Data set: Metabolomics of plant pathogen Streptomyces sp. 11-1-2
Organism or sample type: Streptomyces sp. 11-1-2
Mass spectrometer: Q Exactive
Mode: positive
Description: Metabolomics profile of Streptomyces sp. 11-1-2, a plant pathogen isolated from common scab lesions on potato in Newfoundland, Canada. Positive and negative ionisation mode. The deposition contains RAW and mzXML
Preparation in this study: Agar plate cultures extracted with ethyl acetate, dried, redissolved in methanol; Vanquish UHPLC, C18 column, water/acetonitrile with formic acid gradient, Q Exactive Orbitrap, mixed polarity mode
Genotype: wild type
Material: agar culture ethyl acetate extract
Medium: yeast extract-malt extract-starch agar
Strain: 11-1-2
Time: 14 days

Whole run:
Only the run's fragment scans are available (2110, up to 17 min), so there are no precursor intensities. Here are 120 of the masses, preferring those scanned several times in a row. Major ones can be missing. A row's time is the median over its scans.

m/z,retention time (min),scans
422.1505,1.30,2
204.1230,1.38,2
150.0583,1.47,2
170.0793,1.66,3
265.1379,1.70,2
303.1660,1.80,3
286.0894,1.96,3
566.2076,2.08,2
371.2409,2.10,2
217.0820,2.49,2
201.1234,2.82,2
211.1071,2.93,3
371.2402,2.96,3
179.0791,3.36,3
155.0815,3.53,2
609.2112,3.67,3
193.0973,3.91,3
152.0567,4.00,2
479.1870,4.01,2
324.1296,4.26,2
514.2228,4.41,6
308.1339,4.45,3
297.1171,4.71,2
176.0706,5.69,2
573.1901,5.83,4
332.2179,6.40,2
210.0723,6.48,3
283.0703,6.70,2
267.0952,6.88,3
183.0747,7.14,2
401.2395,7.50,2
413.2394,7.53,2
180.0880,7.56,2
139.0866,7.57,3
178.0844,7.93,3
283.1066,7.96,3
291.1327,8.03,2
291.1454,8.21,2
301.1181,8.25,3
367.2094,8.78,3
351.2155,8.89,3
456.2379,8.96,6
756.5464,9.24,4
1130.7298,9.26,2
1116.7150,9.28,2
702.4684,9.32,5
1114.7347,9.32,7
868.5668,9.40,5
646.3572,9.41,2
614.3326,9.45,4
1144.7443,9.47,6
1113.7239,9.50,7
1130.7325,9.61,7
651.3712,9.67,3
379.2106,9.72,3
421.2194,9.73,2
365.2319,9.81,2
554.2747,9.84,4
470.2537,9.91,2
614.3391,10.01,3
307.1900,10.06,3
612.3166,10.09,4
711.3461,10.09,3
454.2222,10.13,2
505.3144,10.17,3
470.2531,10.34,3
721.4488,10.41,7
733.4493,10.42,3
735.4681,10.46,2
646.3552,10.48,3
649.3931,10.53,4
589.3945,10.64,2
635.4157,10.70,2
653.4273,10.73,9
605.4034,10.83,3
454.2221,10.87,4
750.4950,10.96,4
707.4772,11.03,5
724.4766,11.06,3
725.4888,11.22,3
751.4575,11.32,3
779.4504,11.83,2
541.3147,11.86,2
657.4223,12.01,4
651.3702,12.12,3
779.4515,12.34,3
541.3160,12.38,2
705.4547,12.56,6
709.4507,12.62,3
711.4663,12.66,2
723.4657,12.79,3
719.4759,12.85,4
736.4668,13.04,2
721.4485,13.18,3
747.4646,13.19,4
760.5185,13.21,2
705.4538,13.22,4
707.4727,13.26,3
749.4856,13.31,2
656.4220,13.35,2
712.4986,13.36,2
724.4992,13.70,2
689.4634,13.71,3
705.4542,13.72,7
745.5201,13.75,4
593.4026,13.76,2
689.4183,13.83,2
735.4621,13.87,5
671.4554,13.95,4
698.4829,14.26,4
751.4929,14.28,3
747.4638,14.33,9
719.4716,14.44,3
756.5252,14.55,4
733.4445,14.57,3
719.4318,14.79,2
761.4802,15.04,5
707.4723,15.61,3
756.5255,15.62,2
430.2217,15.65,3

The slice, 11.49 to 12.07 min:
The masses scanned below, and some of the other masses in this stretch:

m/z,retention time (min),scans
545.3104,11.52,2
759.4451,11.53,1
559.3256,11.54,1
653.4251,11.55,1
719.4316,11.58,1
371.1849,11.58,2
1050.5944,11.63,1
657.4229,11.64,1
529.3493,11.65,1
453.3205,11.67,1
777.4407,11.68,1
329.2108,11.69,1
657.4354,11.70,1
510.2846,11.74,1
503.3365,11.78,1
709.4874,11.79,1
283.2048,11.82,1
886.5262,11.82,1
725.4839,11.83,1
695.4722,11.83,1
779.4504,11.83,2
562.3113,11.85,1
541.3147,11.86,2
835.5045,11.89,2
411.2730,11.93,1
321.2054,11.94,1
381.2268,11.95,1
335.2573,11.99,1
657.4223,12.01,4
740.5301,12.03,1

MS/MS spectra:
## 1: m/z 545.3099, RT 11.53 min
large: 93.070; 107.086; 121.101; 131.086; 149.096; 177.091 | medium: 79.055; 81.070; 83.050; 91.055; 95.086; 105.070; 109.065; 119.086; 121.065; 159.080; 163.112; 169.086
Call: Ion formula probably C31H45O8+. Confidence 0.65.
Annotated peaks:
- 79.055: C6H7+
- 81.070: C6H9+
- 83.050: C5H7O+
- 91.055: C7H7+
- 93.070: C7H9+
- 95.086: C7H11+
- 105.070: C8H9+
- 107.086: C8H11+
- 109.065: C7H9O+
- 119.086: C9H11+
- 121.065: C8H9O+
- 121.101: C9H13+
- 131.086: C10H11+
- 149.096: C10H13O+
- 159.080: C11H11O+
- 163.112: C11H15O+
- 169.086: C9H13O3+
- 177.091: C11H13O2+

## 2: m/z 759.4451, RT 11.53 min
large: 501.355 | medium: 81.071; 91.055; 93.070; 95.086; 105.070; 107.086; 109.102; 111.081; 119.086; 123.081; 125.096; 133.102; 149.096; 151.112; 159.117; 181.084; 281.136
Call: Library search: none. No formula scored well. Fragments with one fitting formula: 151.112 C10H15O+, 149.096 C10H13O+, 133.102 C10H13+, 125.096 C8H13O+, 123.081 C8H11O+, 119.086 C9H11+, 111.081 C7H11O+, 109.102 C8H13+, 107.086 C8H11+, 105.070 C8H9+, 95.086 C7H11+, 93.070 C7H9+.

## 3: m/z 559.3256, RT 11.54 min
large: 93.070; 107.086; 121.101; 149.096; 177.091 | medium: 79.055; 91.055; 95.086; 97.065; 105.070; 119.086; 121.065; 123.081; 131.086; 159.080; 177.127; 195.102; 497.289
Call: Ion formula probably C32H47O8+. Another ion of the same compound would help confirm this. Confidence 0.63.
Annotated peaks:
- 79.055: C6H7+
- 91.055: C7H7+
- 93.070: C7H9+
- 95.086: C7H11+
- 97.065: C6H9O+
- 105.070: C8H9+
- 107.086: C8H11+
- 119.086: C9H11+
- 121.065: C8H9O+
- 121.101: C9H13+
- 123.081: C8H11O+
- 131.086: C10H11+
- 149.096: C10H13O+
- 159.080: C11H11O+
- 177.091: C11H13O2+
- 195.102: C11H15O3+
- 497.289: C30H41O6+

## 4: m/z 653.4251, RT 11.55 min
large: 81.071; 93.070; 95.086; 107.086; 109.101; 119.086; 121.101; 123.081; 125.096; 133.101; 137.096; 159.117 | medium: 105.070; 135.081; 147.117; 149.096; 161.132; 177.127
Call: C36H61O10+ fits the precursor's mass; [M+H]+ of C36H60O10. Structure not assigned.
Annotated peaks:
- 81.071: C6H9+
- 93.070: C7H9+
- 95.086: C7H11+
- 105.070: C8H9+
- 107.086: C8H11+
- 109.101: C8H13+
- 119.086: C9H11+
- 121.101: C9H13+
- 123.081: C8H11O+
- 125.096: C8H13O+
- 133.101: C10H13+
- 135.081: C9H11O+
- 137.096: C9H13O+
- 147.117: C11H15+
- 149.096: C10H13O+
- 159.117: C12H15+
- 161.132: C12H17+
- 177.127: C12H17O+

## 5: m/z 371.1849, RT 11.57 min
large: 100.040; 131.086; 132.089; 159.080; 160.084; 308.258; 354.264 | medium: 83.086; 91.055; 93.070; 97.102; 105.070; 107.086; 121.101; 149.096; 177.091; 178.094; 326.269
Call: Ion formula probably C22H27O5+. Some main peaks are unassigned, so the spectrum may be mixed.

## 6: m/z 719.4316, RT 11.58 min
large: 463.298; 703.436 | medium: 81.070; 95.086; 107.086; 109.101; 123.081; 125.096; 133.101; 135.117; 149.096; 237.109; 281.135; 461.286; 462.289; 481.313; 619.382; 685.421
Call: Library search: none. No formula scored well. Fragments with one fitting formula: 149.096 C10H13O+, 135.117 C10H15+, 133.101 C10H13+, 125.096 C8H13O+, 123.081 C8H11O+, 109.101 C8H13+, 107.086 C8H11+, 95.086 C7H11+, 81.070 C6H9+.

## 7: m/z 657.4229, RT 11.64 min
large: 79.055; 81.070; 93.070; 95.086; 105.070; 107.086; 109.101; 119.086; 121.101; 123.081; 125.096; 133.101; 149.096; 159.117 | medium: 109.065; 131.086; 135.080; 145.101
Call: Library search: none. No formula scored well. Fragments with one fitting formula: 159.117 C12H15+, 149.096 C10H13O+, 145.101 C11H13+, 135.080 C9H11O+, 133.101 C10H13+, 131.086 C10H11+, 125.096 C8H13O+, 123.081 C8H11O+, 121.101 C9H13+, 119.086 C9H11+, 109.101 C8H13+, 109.065 C7H9O+, 107.086 C8H11+, 105.070 C8H9+, 95.086 C7H11+, 93.070 C7H9+, 81.070 C6H9+, 79.055 C6H7+.

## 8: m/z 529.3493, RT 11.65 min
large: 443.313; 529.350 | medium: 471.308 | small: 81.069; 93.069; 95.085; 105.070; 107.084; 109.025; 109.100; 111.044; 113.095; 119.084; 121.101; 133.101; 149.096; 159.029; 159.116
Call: Ion formula probably C30H50NaO6+. Confidence 0.58.
Annotated peaks:
- 159.029: C6H7O5+
- 443.313: C26H44NaO4+
- 471.308: C27H44NaO5+
- 529.350: precursor

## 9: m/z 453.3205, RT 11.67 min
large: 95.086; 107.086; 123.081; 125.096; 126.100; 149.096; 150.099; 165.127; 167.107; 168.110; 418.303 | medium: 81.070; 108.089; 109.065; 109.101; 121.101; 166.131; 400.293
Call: C26H45O6+; most likely C26H44O6 as [M+H]+. No structure assigned. Confidence 0.81.
Annotated peaks:
- 81.070: C6H9+
- 95.086: C7H11+
- 107.086: C8H11+
- 109.065: C7H9O+
- 109.101: C8H13+
- 121.101: C9H13+
- 123.081: C8H11O+
- 125.096: C8H13O+
- 149.096: C10H13O+
- 165.127: C11H17O+
- 167.107: C10H15O2+

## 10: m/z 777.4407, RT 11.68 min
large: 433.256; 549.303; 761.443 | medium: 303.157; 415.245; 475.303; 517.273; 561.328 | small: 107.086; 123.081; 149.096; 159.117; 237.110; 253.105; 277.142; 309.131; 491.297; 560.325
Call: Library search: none. No formula scored well. Fragments with one fitting formula: 159.117 C12H15+, 107.086 C8H11+.

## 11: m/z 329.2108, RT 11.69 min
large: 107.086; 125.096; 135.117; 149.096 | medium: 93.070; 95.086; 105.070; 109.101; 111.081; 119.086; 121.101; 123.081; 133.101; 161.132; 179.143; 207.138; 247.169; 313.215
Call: Ion formula probably C21H29O3+. Confidence 0.80.
Annotated peaks:
- 93.070: C7H9+
- 95.086: C7H11+
- 105.070: C8H9+
- 107.086: C8H11+
- 109.101: C8H13+
- 111.081: C7H11O+
- 119.086: C9H11+
- 121.101: C9H13+
- 123.081: C8H11O+
- 125.096: C8H13O+
- 133.101: C10H13+
- 135.117: C10H15+
- 149.096: C10H13O+
- 161.132: C12H17+
- 179.143: C12H19O+
- 207.138: C13H19O2+
- 247.169: C16H23O2+

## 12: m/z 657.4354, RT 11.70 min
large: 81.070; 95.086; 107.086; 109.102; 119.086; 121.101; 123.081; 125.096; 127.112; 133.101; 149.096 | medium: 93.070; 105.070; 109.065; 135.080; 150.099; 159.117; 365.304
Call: Tentatively C=CC=CCCC1OC2CCC3(C)OC4C(O)CC5(C)OC(CCC=C(C)C(C)=CC=O)C(C)CC5OC4CC3OC2CCC1(C)O or a related isomer (C39H60O8, [M+H]+). Confidence 0.50.
Annotated peaks:
- 81.070: C6H9+
- 93.070: C7H9+
- 95.086: C7H11+
- 105.070: C8H9+
- 107.086: C8H11+
- 109.065: C7H9O+
- 109.102: C8H13+
- 119.086: C9H11+
- 121.101: C9H13+
- 123.081: C8H11O+
- 125.096: C8H13O+
- 127.112: C8H15O+
- 133.101: C10H13+
- 135.080: C9H11O+
- 149.096: C10H13O+
- 159.117: C12H15+
Chance of each structure for C39H60O8 [M+H]+:
- C=CC=CCCC1OC2CCC3(C)OC4C(O)CC5(C)OC(CCC=C(C)C(C)=CC=O)C(C)CC5OC4CC3OC2CCC1(C)O: 0.20
- C=CC=CCCC1CC(C)(O)CC2OC3CC4OC5CC(C)C(CCC=C(C)C(C)=CC=O)OC5(C)CC(O)C4OC3(C)CCC2O1: 0.10
- other: 0.70

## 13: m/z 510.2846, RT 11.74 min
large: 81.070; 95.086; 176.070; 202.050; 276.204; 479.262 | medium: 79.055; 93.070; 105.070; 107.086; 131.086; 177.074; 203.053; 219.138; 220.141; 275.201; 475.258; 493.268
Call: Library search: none. No formula scored well. Fragments with one fitting formula: 131.086 C10H11+, 107.086 C8H11+, 105.070 C8H9+, 95.086 C7H11+, 93.070 C7H9+, 81.070 C6H9+.

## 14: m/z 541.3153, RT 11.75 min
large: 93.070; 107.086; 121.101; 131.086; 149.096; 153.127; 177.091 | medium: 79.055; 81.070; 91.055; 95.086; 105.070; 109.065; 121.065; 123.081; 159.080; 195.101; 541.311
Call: Ion formula probably C32H45O7+. Confidence 0.86.
Annotated peaks:
- 79.055: C6H7+
- 81.070: C6H9+
- 91.055: C7H7+
- 93.070: C7H9+
- 95.086: C7H11+
- 105.070: C8H9+
- 107.086: C8H11+
- 109.065: C7H9O+
- 121.065: C8H9O+
- 121.101: C9H13+
- 123.081: C8H11O+
- 131.086: C10H11+
- 149.096: C10H13O+
- 153.127: C10H17O+
- 159.080: C11H11O+
- 177.091: C11H13O2+
- 195.101: C11H15O3+
- 541.311: precursor

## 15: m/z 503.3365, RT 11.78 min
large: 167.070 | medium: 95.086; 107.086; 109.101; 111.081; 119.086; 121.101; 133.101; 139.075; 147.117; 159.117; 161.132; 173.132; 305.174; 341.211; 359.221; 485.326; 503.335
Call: Ion formula probably C30H47O6+. Confidence 0.77.
Annotated peaks:
- 95.086: C7H11+
- 107.086: C8H11+
- 109.101: C8H13+
- 111.081: C7H11O+
- 119.086: C9H11+
- 121.101: C9H13+
- 133.101: C10H13+
- 139.075: C8H11O2+
- 147.117: C11H15+
- 159.117: C12H15+
- 161.132: C12H17+
- 167.070: C9H11O3+
- 173.132: C13H17+
- 305.174: C18H25O4+
- 341.211: C22H29O3+
- 359.221: C22H31O4+
- 485.326: C30H45O5+
- 503.335: precursor

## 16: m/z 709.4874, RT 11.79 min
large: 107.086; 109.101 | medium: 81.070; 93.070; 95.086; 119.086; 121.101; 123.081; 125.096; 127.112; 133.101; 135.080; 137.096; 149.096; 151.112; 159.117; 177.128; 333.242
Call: Ion formula probably C40H69O10+. Confidence 0.58.
Annotated peaks:
- 81.070: C6H9+
- 93.070: C7H9+
- 95.086: C7H11+
- 107.086: C8H11+
- 109.101: C8H13+
- 119.086: C9H11+
- 121.101: C9H13+
- 123.081: C8H11O+
- 125.096: C8H13O+
- 127.112: C8H15O+
- 133.101: C10H13+
- 135.080: C9H11O+
- 137.096: C9H13O+
- 149.096: C10H13O+
- 151.112: C10H15O+
- 159.117: C12H15+
- 177.128: C12H17O+
- 333.242: C21H33O3+

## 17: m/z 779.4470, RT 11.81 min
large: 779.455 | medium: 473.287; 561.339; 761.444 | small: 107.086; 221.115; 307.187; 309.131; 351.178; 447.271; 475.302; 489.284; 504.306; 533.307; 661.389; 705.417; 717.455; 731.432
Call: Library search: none. No formula scored well. Fragments with one fitting formula: 107.086 C8H11+.

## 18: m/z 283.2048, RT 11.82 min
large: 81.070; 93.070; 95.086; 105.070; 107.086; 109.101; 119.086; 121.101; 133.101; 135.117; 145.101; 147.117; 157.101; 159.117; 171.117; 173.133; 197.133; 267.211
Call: Ion formula C20H27O+; adduct and structure open. Confidence 1.00.
Annotated peaks:
- 81.070: C6H9+
- 93.070: C7H9+
- 95.086: C7H11+
- 105.070: C8H9+
- 107.086: C8H11+
- 109.101: C8H13+
- 119.086: C9H11+
- 121.101: C9H13+
- 133.101: C10H13+
- 135.117: C10H15+
- 145.101: C11H13+
- 147.117: C11H15+
- 157.101: C12H13+
- 159.117: C12H15+
- 171.117: C13H15+
- 173.133: C13H17+
- 197.133: C15H17+

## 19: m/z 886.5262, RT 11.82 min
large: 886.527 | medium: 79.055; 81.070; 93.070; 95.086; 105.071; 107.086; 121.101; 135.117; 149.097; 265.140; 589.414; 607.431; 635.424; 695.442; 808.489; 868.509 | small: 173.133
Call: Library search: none. No formula scored well. Fragments with one fitting formula: 173.133 C13H17+, 149.097 C10H13O+, 135.117 C10H15+, 121.101 C9H13+, 107.086 C8H11+, 95.086 C7H11+, 93.070 C7H9+, 79.055 C6H7+.

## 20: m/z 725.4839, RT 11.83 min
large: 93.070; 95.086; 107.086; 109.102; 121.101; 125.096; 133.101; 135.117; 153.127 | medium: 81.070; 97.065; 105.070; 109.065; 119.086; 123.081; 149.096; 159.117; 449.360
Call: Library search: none. No formula scored well. Fragments with one fitting formula: 159.117 C12H15+, 153.127 C10H17O+, 149.096 C10H13O+, 135.117 C10H15+, 133.101 C10H13+, 125.096 C8H13O+, 123.081 C8H11O+, 121.101 C9H13+, 119.086 C9H11+, 109.102 C8H13+, 109.065 C7H9O+, 107.086 C8H11+, 105.070 C8H9+, 97.065 C6H9O+, 95.086 C7H11+, 93.070 C7H9+, 81.070 C6H9+.

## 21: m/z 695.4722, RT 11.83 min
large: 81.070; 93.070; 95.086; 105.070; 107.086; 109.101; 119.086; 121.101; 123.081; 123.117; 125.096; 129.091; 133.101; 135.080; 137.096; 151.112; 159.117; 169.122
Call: Ion formula probably C39H67O10+. Confidence 0.79.
Annotated peaks:
- 81.070: C6H9+
- 93.070: C7H9+
- 95.086: C7H11+
- 105.070: C8H9+
- 107.086: C8H11+
- 109.101: C8H13+
- 119.086: C9H11+
- 121.101: C9H13+
- 123.081: C8H11O+
- 123.117: C9H15+
- 125.096: C8H13O+
- 129.091: C7H13O2+
- 133.101: C10H13+
- 135.080: C9H11O+
- 137.096: C9H13O+
- 151.112: C10H15O+
- 159.117: C12H15+
- 169.122: C10H17O2+
Chance of each structure for C39H66O10 [M+H]+:
- CC1CC(C)C(O)(CO)OC1C1CC(C)C(C2(C)CCC(C3(C)CC(C)C4(OC(CC5CCC(C)C(C(C)C(=O)O)O5)CCC4C)O3)O2)O1: 0.05
- COC1CC(CC2CCC(C)C(C(C)C(=O)O)O2)OC2(OC(C)(C3CCC(C)(C4OC(C5OC(O)C(C)CC5C)CC4C)O3)CC2C)C1C: 0.05
- CC(=CC(C)C(=O)O)CCC(O)CC1CC(O)C(C)C2(O1)OC(C)(C1CCC(C)(C3OC(C4OC(CO)C(C)CC4C)CC3C)O1)CC2C: 0.04
- other: 0.86

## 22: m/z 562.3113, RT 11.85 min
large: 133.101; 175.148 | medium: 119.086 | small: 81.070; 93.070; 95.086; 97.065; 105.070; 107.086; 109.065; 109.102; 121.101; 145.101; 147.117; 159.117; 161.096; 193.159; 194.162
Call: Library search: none. No formula scored well. Fragments with one fitting formula: 147.117 C11H15+, 133.101 C10H13+, 119.086 C9H11+, 109.102 C8H13+, 107.086 C8H11+, 105.070 C8H9+.

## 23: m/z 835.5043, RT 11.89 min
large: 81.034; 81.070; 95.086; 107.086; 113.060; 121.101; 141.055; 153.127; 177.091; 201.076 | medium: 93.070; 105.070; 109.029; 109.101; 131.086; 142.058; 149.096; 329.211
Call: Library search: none. No formula scored well. Fragments with one fitting formula: 153.127 C10H17O+, 149.096 C10H13O+, 141.055 C7H9O3+, 131.086 C10H11+, 121.101 C9H13+, 113.060 C6H9O2+, 109.101 C8H13+, 109.029 C6H5O2+, 107.086 C8H11+, 105.070 C8H9+, 95.086 C7H11+, 93.070 C7H9+, 81.070 C6H9+, 81.034 C5H5O+.

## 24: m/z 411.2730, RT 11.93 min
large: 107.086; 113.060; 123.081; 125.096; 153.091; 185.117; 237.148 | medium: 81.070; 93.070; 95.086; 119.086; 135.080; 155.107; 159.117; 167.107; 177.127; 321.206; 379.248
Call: Ion formula probably C23H39O6+. Confidence 0.77.
Annotated peaks:
- 81.070: C6H9+
- 93.070: C7H9+
- 95.086: C7H11+
- 107.086: C8H11+
- 113.060: C6H9O2+
- 119.086: C9H11+
- 123.081: C8H11O+
- 125.096: C8H13O+
- 135.080: C9H11O+
- 153.091: C9H13O2+
- 155.107: C9H15O2+
- 159.117: C12H15+
- 167.107: C10H15O2+
- 177.127: C12H17O+
- 185.117: C10H17O3+
- 237.148: C14H21O3+
- 321.206: C19H29O4+
- 379.248: C22H35O5+

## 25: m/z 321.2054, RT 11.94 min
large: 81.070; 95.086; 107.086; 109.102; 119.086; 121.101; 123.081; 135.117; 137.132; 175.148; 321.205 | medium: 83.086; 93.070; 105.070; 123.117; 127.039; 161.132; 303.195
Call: Ion formula probably C19H29O4+. A better scan would help confirm this. Confidence 0.74.
Annotated peaks:
- 81.070: C6H9+
- 83.086: C6H11+
- 93.070: C7H9+
- 95.086: C7H11+
- 105.070: C8H9+
- 107.086: C8H11+
- 109.102: C8H13+
- 119.086: C9H11+
- 121.101: C9H13+
- 123.081: C8H11O+
- 123.117: C9H15+
- 127.039: C6H7O3+
- 135.117: C10H15+
- 137.132: C10H17+
- 161.132: C12H17+
- 175.148: C13H19+
- 303.195: C19H27O3+
- 321.205: precursor

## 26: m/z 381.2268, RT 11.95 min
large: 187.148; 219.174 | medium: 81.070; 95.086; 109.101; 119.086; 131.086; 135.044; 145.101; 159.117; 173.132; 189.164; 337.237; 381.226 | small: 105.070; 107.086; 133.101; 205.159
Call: Ion formula probably C21H33O6+. Confidence 0.65.
Annotated peaks:
- 81.070: C6H9+
- 95.086: C7H11+
- 105.070: C8H9+
- 107.086: C8H11+
- 109.101: C8H13+
- 119.086: C9H11+
- 131.086: C10H11+
- 133.101: C10H13+
- 135.044: C8H7O2+
- 145.101: C11H13+
- 159.117: C12H15+
- 173.132: C13H17+
- 187.148: C14H19+
- 189.164: C14H21+
- 205.159: C14H21O+
- 219.174: C15H23O+
- 337.237: C20H33O4+
- 381.226: precursor

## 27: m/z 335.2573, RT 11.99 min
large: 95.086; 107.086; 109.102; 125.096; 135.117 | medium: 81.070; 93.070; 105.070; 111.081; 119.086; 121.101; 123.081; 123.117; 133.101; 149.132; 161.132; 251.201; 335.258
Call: Ion formula C21H35O3+; adduct and structure open. Confidence 1.00.
Annotated peaks:
- 81.070: C6H9+
- 93.070: C7H9+
- 95.086: C7H11+
- 105.070: C8H9+
- 107.086: C8H11+
- 109.102: C8H13+
- 111.081: C7H11O+
- 119.086: C9H11+
- 121.101: C9H13+
- 123.081: C8H11O+
- 123.117: C9H15+
- 125.096: C8H13O+
- 133.101: C10H13+
- 135.117: C10H15+
- 149.132: C11H17+
- 161.132: C12H17+
- 251.201: C16H27O2+
- 335.258: precursor

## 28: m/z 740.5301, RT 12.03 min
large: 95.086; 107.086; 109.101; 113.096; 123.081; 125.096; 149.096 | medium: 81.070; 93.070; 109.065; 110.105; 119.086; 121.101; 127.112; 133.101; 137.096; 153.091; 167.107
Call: Tentatively Nigericin, (28S)-, COC1CC(CC2CCC(C)C(C(C)C(C)=O)O2)OC2(OC(C)(C3CCC(C)(C4OC(C5OC(O)(CO)C(C)CC5C)CC4C)O3)CC2C)C1C or a related isomer (C41H70O10, [M+NH4]+). Confidence 0.51.
Annotated peaks:
- 81.070: C6H9+
- 93.070: C7H9+
- 95.086: C7H11+
- 107.086: C8H11+
- 109.065: C7H9O+
- 109.101: C8H13+
- 113.096: C7H13O+
- 119.086: C9H11+
- 121.101: C9H13+
- 123.081: C8H11O+
- 125.096: C8H13O+
- 127.112: C8H15O+
- 133.101: C10H13+
- 137.096: C9H13O+
- 149.096: C10H13O+
- 153.091: C9H13O2+
- 167.107: C10H15O2+

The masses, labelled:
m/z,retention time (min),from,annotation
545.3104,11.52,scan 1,tentatively C31H45O8+
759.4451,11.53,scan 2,no label
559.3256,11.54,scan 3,tentatively C32H47O8+
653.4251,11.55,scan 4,probably C36H60O10 [M+H]+
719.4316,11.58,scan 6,no label
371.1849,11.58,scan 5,tentatively C22H27O5+ (the spectrum may be mixed)
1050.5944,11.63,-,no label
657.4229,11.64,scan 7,no label
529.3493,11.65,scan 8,tentatively C30H50NaO6+
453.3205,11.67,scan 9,probably C26H44O6 [M+H]+
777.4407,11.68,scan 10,no label
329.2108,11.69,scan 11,tentatively C21H29O3+
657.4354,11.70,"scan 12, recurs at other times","tentatively C=CC=CCCC1OC2CCC3(C)OC4C(O)CC5(C)OC(CCC=C(C)C(C)=CC=O)C(C)CC5OC4CC3OC2CCC1(C)O or an isomer, C39H60O8 [M+H]+ (perhaps background, or a peak's tail)"
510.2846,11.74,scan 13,no label
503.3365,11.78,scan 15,tentatively C30H47O6+
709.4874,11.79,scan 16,tentatively C40H69O10+
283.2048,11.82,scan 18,C20H27O+
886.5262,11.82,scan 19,no label
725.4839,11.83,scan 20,no label
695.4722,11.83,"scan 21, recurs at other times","tentatively C39H67O10+ (perhaps background, or a peak's tail)"
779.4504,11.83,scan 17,no label
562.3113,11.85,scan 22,no label
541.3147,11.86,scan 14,tentatively C32H45O7+
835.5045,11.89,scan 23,no label
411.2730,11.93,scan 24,tentatively C23H39O6+
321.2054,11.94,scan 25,tentatively C19H29O4+
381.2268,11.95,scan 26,tentatively C21H33O6+
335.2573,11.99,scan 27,C21H35O3+
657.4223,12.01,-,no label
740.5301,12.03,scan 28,"tentatively Nigericin, (28S)- or an isomer, C41H70O10 [M+NH4]+"